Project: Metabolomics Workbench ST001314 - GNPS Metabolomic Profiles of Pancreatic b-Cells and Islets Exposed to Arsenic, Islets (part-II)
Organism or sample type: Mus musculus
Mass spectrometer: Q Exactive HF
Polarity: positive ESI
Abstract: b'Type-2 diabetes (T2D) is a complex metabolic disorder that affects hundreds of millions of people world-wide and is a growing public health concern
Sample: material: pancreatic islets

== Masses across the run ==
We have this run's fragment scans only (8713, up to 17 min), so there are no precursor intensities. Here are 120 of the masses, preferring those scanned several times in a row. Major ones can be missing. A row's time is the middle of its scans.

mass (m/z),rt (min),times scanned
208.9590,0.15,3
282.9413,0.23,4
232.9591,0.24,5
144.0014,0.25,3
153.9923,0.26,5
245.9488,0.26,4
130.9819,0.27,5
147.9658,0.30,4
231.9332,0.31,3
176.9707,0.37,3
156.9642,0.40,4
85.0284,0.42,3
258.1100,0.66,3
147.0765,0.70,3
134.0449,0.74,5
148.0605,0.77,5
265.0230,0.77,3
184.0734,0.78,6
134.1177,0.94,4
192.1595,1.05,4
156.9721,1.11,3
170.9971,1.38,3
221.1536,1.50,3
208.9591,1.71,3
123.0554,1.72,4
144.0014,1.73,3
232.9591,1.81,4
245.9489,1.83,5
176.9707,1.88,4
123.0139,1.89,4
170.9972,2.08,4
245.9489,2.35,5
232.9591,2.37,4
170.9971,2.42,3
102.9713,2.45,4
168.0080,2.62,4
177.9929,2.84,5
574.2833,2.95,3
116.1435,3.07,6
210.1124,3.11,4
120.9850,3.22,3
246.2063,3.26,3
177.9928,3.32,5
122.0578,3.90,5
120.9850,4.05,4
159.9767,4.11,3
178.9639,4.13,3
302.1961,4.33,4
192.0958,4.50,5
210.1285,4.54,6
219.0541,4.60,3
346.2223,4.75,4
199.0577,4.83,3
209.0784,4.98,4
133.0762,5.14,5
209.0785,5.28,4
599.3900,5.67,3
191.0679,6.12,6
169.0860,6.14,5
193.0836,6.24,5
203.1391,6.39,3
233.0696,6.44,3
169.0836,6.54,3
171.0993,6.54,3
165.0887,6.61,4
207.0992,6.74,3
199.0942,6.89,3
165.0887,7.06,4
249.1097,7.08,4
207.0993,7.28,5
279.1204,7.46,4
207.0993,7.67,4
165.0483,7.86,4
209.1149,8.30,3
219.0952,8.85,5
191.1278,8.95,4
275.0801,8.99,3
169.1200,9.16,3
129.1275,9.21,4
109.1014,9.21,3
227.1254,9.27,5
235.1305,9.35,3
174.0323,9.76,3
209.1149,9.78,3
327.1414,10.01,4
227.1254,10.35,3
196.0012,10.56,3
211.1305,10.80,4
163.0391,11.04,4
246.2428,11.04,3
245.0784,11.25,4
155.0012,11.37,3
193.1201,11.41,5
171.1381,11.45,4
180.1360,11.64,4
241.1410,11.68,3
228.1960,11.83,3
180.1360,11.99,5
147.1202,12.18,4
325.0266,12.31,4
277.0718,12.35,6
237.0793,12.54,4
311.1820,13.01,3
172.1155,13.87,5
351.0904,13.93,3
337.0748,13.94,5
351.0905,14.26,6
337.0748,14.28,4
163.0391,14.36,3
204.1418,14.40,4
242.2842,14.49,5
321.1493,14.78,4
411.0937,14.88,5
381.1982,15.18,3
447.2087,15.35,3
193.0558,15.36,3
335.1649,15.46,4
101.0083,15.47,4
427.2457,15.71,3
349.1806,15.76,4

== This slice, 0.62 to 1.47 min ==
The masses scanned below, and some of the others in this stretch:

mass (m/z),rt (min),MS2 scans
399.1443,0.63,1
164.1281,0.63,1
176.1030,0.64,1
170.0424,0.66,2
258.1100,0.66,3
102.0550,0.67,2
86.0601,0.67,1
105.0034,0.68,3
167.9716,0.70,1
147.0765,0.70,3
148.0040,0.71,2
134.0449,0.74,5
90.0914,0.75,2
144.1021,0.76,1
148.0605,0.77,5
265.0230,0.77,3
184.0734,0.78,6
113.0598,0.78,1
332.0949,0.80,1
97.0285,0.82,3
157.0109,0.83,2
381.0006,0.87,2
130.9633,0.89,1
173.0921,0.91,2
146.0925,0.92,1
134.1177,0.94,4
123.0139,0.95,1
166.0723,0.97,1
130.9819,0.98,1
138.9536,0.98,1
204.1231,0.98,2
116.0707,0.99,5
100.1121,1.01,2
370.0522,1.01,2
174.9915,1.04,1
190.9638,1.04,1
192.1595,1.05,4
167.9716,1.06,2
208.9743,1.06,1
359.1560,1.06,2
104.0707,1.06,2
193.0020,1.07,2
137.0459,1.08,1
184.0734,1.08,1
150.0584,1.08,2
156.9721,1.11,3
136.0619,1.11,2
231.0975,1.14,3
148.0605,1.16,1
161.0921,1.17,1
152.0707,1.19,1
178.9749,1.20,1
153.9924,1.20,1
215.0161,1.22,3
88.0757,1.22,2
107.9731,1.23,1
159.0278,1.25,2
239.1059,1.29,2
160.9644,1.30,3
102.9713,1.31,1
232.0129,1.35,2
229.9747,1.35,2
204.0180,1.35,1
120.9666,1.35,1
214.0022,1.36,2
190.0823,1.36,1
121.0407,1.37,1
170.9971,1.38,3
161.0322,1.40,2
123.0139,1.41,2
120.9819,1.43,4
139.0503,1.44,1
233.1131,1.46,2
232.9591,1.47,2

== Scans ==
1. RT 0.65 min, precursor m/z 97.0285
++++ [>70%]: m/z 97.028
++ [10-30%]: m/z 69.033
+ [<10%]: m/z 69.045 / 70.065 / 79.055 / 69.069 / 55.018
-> Neutral losses: CO to 69.033. No confident formula. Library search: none.

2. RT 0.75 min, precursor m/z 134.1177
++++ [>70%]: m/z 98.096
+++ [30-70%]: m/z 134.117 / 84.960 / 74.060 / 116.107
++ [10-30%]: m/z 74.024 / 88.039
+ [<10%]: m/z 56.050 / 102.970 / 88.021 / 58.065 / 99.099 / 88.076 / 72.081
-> Likely formula C6H15NO2 ([M+H]+, ion C6H16NO2+). (p = 0.91).
Fragment ions:
  134.117 = C6H16NO2+ (precursor)
  116.107 = C6H14NO+
  98.096 = C6H12N+
  88.076 = C4H10NO+
  74.060 = C3H8NO+
  58.065 = C3H8N+
  56.050 = C3H6N+
Possible structures for C6H15NO2 [M+H]+ (probability):
  Diisopropanolamine, CC(O)CNCC(C)O: 0.34
  2-(propylamino)propane-1,1-diol, CCCNC(C)C(O)O: 0.15
  3-(3-hydroxypropylamino)propan-1-ol, OCCCNCCCO: 0.05
  none of these: 0.46

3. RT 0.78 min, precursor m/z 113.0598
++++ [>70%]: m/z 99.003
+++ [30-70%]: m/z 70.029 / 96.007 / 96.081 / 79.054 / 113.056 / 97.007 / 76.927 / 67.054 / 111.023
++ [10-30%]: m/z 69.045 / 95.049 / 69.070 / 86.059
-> Likely formula C6H8O2 ([M+H]+, ion C6H9O2+).

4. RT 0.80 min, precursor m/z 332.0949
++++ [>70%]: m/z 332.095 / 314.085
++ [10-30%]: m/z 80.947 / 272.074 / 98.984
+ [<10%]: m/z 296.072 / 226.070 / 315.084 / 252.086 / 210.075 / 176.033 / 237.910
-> C11H19NO9, [M+Na]+: N-acetylneuraminate or an isomer (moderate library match). CC(=O)NC1C(O)CC(O)(C(=O)O)OC1C(O)C(O)CO. Compound class: Organooxygen compounds.
Fragment ions:
  332.095 = C11H19NNaO9+ (precursor)
  314.085 = C11H17NNaO8+
  272.074 = C9H15NNaO7+
  226.070 = C10H12NO5+
  210.075 = C10H12NO4+

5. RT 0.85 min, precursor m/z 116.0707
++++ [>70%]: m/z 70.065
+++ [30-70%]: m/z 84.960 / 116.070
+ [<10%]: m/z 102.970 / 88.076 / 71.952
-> Likely formula C5H9NO2 ([M+H]+, ion C5H10NO2+). (p = 0.87).
Fragment ions:
  116.070 = C5H10NO2+ (precursor)
  88.076 = C4H10NO+
  70.065 = C4H8N+

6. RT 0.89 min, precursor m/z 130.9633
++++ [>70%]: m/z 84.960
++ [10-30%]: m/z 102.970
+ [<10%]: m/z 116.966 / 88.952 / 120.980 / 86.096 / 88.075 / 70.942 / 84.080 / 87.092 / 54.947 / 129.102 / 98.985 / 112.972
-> Likely inorganic or metal-containing ion. (p = 0.80)

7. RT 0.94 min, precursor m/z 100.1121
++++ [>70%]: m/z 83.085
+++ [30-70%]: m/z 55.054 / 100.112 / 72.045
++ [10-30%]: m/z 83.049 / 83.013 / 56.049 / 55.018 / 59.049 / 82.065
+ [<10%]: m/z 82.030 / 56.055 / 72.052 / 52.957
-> The ion is C6H14N+. This ion alone may not settle the call. (p = 0.92).
Fragment ions:
  100.112 = C6H14N+ (precursor)
  83.085 = C6H11+
  56.049 = C3H6N+
  55.054 = C4H7+

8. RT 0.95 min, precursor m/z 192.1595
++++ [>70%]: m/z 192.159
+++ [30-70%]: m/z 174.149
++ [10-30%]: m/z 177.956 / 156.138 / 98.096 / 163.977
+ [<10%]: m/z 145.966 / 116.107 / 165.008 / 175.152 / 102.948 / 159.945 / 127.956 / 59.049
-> [M+H]+ of C9H21NO3; a weak lead is Triisopropanolamine, CC(O)CN(CC(C)O)CC(C)O or something close to it. (p = 0.62).
Fragment ions:
  192.159 = C9H22NO3+ (precursor)
  174.149 = C9H20NO2+
  156.138 = C9H18NO+
  116.107 = C6H14NO+
  98.096 = C6H12N+
Possible structures for C9H21NO3 [M+H]+ (probability):
  Triisopropanolamine, CC(O)CN(CC(C)O)CC(C)O: 0.48
  1-[2-hydroxypropan-2-yl(1-hydroxypropyl)amino]propan-1-ol, CCC(O)N(C(O)CC)C(C)(C)O: 0.04
  none of these: 0.48

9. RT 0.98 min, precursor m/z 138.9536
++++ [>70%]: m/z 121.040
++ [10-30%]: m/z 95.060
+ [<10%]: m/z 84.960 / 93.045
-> Likely inorganic or metal-containing ion. A better scan would help confirm this. (p = 0.78)

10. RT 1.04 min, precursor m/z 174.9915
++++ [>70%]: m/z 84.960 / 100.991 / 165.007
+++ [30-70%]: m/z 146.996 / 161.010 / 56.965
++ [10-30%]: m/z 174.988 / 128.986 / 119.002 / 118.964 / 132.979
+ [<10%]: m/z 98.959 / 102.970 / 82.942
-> Reads as calcium adduct ion (CaC5H6NO2Na+). (p = 0.59)

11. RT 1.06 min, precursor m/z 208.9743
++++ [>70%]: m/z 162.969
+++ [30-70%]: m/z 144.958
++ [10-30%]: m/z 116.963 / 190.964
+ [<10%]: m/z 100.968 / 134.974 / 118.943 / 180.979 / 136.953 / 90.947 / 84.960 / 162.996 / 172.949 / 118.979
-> Reads as iron adduct ion (FeC5H8NO3Na+). (p = 0.85)

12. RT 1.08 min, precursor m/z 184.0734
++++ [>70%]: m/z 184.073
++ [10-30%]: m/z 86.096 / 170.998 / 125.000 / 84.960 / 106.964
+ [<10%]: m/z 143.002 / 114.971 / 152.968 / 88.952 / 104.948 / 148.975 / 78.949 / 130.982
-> The ion is C5H15NO4P+.

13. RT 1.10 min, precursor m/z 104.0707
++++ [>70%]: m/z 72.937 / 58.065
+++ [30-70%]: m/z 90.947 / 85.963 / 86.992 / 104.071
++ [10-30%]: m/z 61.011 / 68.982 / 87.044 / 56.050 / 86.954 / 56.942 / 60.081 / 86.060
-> Likely formula C4H9NO2 ([M+H]+, ion C4H10NO2+). Much of the strong signal is not assigned to this ion.

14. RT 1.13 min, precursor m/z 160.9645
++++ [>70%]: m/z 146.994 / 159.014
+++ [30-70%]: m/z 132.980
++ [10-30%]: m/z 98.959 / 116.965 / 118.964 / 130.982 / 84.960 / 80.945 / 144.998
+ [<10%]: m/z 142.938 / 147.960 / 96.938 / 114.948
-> Likely inorganic or metal-containing ion. (p = 0.80)

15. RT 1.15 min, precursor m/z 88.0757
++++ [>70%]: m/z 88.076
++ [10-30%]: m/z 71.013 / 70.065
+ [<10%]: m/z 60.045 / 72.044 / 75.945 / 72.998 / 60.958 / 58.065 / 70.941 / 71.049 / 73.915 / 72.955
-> The ion is C4H10NO+. May be an in-source fragment. (p = 1.00).
Fragment ions:
  88.076 = C4H10NO+ (precursor)
  72.044 = C3H6NO+
  71.049 = C4H7O+
  70.065 = C4H8N+
  60.045 = C2H6NO+
  58.065 = C3H8N+

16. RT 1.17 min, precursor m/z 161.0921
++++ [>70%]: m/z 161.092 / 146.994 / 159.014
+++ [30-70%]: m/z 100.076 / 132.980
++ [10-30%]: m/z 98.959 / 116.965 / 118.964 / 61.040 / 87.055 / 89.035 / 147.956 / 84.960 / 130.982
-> Ion formula probably C6H13N2O3+. This spectrum alone may not be enough to confirm it.

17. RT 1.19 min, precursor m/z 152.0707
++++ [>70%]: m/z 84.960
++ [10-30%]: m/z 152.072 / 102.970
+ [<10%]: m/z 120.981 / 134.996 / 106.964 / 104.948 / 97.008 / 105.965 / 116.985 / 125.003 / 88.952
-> Ion formula probably C8H10NO2+. This spectrum alone may not be enough to confirm it. Much of the strong signal is not assigned to this ion.

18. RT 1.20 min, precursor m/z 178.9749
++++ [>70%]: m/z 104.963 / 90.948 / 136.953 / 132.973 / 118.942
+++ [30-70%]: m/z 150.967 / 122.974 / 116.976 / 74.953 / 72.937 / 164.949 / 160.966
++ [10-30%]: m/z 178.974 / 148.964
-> Likely inorganic or metal-containing ion. (p = 0.80)

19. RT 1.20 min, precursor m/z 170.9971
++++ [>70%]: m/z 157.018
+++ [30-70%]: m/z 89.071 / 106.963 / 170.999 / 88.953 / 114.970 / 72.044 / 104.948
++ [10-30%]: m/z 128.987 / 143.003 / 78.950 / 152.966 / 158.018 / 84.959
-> Likely inorganic or metal-containing ion. (p = 0.80)

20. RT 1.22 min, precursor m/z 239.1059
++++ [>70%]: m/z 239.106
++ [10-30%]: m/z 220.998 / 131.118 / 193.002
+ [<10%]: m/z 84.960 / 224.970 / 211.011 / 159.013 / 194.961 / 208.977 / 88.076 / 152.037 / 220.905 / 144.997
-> The ion is C8H19N2O4S+.

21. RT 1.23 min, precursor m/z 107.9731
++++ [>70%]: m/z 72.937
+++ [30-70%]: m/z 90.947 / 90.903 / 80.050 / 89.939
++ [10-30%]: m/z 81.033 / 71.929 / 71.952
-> Likely inorganic or metal-containing ion. (p = 0.80)

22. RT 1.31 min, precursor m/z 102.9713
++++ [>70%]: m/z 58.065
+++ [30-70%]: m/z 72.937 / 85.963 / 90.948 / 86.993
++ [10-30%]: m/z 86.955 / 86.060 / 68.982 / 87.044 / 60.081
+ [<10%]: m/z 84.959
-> Likely inorganic or metal-containing ion. (p = 0.80)

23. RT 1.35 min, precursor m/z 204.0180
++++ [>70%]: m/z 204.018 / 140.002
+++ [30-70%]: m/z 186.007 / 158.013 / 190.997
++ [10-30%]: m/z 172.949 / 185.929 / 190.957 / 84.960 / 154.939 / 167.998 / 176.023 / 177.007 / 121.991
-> Neutral losses: H2O to 186.007, 2 H2O to 167.998, CH2O2 to 158.013, CH2O2 + H2O to 140.002. No confident formula. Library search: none.

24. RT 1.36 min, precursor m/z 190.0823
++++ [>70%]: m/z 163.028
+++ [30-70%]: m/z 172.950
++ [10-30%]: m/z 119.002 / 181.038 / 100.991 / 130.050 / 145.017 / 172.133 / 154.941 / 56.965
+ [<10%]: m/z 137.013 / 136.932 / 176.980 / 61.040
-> No confident formula. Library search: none.

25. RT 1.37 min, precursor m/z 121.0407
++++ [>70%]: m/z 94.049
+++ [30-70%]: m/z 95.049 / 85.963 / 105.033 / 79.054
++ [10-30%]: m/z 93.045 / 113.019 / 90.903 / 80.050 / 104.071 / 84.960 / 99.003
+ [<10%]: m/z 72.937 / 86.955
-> Neutral losses: CO to 93.045. No confident formula. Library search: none.

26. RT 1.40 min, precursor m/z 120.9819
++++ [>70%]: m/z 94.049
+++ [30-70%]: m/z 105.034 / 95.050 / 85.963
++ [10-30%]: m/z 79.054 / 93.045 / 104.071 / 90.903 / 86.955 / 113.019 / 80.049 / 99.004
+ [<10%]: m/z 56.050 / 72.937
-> No confident formula. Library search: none.

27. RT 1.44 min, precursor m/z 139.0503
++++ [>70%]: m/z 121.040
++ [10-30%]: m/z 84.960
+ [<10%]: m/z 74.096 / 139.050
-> Likely formula C6H6N2O2 ([M+H]+, ion C6H7N2O2+). (p = 0.96).
Fragment ions:
  139.050 = C6H7N2O2+ (precursor)
  121.040 = C6H5N2O+
Possible structures for C6H6N2O2 [M+H]+ (probability):
  Urocanic acid, O=C(O)C=Cc1cnc[nH]1: 0.36
  Nicoxamat, O=C(NO)c1cccnc1: 0.11
  2-aminonicotinic acid, Nc1ncccc1C(=O)O: 0.10
  none of these: 0.43

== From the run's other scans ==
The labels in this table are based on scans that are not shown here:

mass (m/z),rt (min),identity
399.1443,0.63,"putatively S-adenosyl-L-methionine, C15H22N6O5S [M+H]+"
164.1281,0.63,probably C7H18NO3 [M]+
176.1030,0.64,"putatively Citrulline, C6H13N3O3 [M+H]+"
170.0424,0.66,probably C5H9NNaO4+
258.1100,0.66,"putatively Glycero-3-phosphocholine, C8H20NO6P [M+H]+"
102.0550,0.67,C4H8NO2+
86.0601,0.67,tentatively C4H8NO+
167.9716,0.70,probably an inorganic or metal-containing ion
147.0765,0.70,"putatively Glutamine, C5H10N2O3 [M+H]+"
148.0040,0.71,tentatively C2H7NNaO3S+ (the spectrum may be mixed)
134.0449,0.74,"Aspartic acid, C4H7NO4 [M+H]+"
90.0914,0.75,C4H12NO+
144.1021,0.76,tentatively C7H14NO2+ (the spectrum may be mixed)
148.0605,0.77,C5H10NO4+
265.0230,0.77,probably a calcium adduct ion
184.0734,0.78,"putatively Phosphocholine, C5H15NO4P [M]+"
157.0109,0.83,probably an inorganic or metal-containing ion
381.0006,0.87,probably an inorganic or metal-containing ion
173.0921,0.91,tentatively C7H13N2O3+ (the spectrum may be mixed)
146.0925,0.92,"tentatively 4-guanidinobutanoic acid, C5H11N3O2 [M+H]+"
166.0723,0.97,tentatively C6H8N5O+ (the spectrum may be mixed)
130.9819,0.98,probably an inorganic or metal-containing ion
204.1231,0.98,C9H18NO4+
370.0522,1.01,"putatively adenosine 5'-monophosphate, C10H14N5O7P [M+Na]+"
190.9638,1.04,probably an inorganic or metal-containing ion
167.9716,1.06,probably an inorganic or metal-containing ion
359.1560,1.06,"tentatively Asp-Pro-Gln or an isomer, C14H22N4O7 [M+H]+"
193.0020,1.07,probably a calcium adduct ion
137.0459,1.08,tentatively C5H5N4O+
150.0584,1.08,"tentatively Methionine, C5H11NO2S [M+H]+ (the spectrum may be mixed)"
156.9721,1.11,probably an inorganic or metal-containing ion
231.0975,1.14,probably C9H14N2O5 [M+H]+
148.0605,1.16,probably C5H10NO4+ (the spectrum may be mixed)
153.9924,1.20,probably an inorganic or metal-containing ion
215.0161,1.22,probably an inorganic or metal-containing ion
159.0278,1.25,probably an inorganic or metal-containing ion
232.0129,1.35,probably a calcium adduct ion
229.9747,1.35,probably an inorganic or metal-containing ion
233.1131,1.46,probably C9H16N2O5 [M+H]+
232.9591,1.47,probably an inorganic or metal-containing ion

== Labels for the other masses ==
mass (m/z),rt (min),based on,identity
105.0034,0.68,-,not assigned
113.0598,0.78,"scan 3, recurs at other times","probably C6H8O2 [M+H]+ (perhaps background, or a peak's tail)"
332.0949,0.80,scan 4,"tentatively N-acetylneuraminate or an isomer, C11H19NO9 [M+Na]+"
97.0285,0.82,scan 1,not assigned
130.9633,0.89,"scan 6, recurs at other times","probably an inorganic or metal-containing ion (perhaps background, or a peak's tail)"
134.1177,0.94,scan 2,probably C6H15NO2 [M+H]+
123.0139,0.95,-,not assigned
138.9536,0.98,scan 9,probably an inorganic or metal-containing ion
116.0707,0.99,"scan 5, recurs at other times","probably C5H9NO2 [M+H]+ (perhaps background, or a peak's tail)"
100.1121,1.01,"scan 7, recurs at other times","probably C6H14N+ (perhaps background, or a peak's tail)"
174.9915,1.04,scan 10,probably a calcium adduct ion
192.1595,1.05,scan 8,"tentatively Triisopropanolamine or an isomer, C9H21NO3 [M+H]+, usually a lab contaminant"
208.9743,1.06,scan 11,probably an iron adduct ion
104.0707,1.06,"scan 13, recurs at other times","probably C4H9NO2 [M+H]+ (the spectrum may be mixed) (perhaps background, or a peak's tail)"
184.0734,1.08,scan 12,probably C5H15NO4P+
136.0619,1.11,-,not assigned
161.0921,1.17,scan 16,tentatively C6H13N2O3+
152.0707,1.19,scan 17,tentatively C8H10NO2+ (the spectrum may be mixed)
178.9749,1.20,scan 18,probably an inorganic or metal-containing ion
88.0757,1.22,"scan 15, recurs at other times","C4H10NO+ (perhaps background, or a peak's tail)"
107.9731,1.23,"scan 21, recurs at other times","probably an inorganic or metal-containing ion (perhaps background, or a peak's tail)"
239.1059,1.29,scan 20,probably C8H19N2O4S+
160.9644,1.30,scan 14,probably an inorganic or metal-containing ion
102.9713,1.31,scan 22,probably an inorganic or metal-containing ion
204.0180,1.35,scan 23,not assigned
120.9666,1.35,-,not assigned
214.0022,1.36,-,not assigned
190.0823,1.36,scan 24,not assigned
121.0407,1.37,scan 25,not assigned
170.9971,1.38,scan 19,probably an inorganic or metal-containing ion
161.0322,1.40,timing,probably [M+Na]+ of the molecule that gives 139.0503 (C6H6N2O2)
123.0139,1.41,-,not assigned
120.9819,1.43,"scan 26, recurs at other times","not assigned (perhaps background, or a peak's tail)"
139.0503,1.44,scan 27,probably C6H6N2O2 [M+H]+

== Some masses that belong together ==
- At 1.44 min, 2 masses probably come from one molecule, C6H6N2O2: 139.0503 [M+H]+ and 161.0322 [M+Na]+.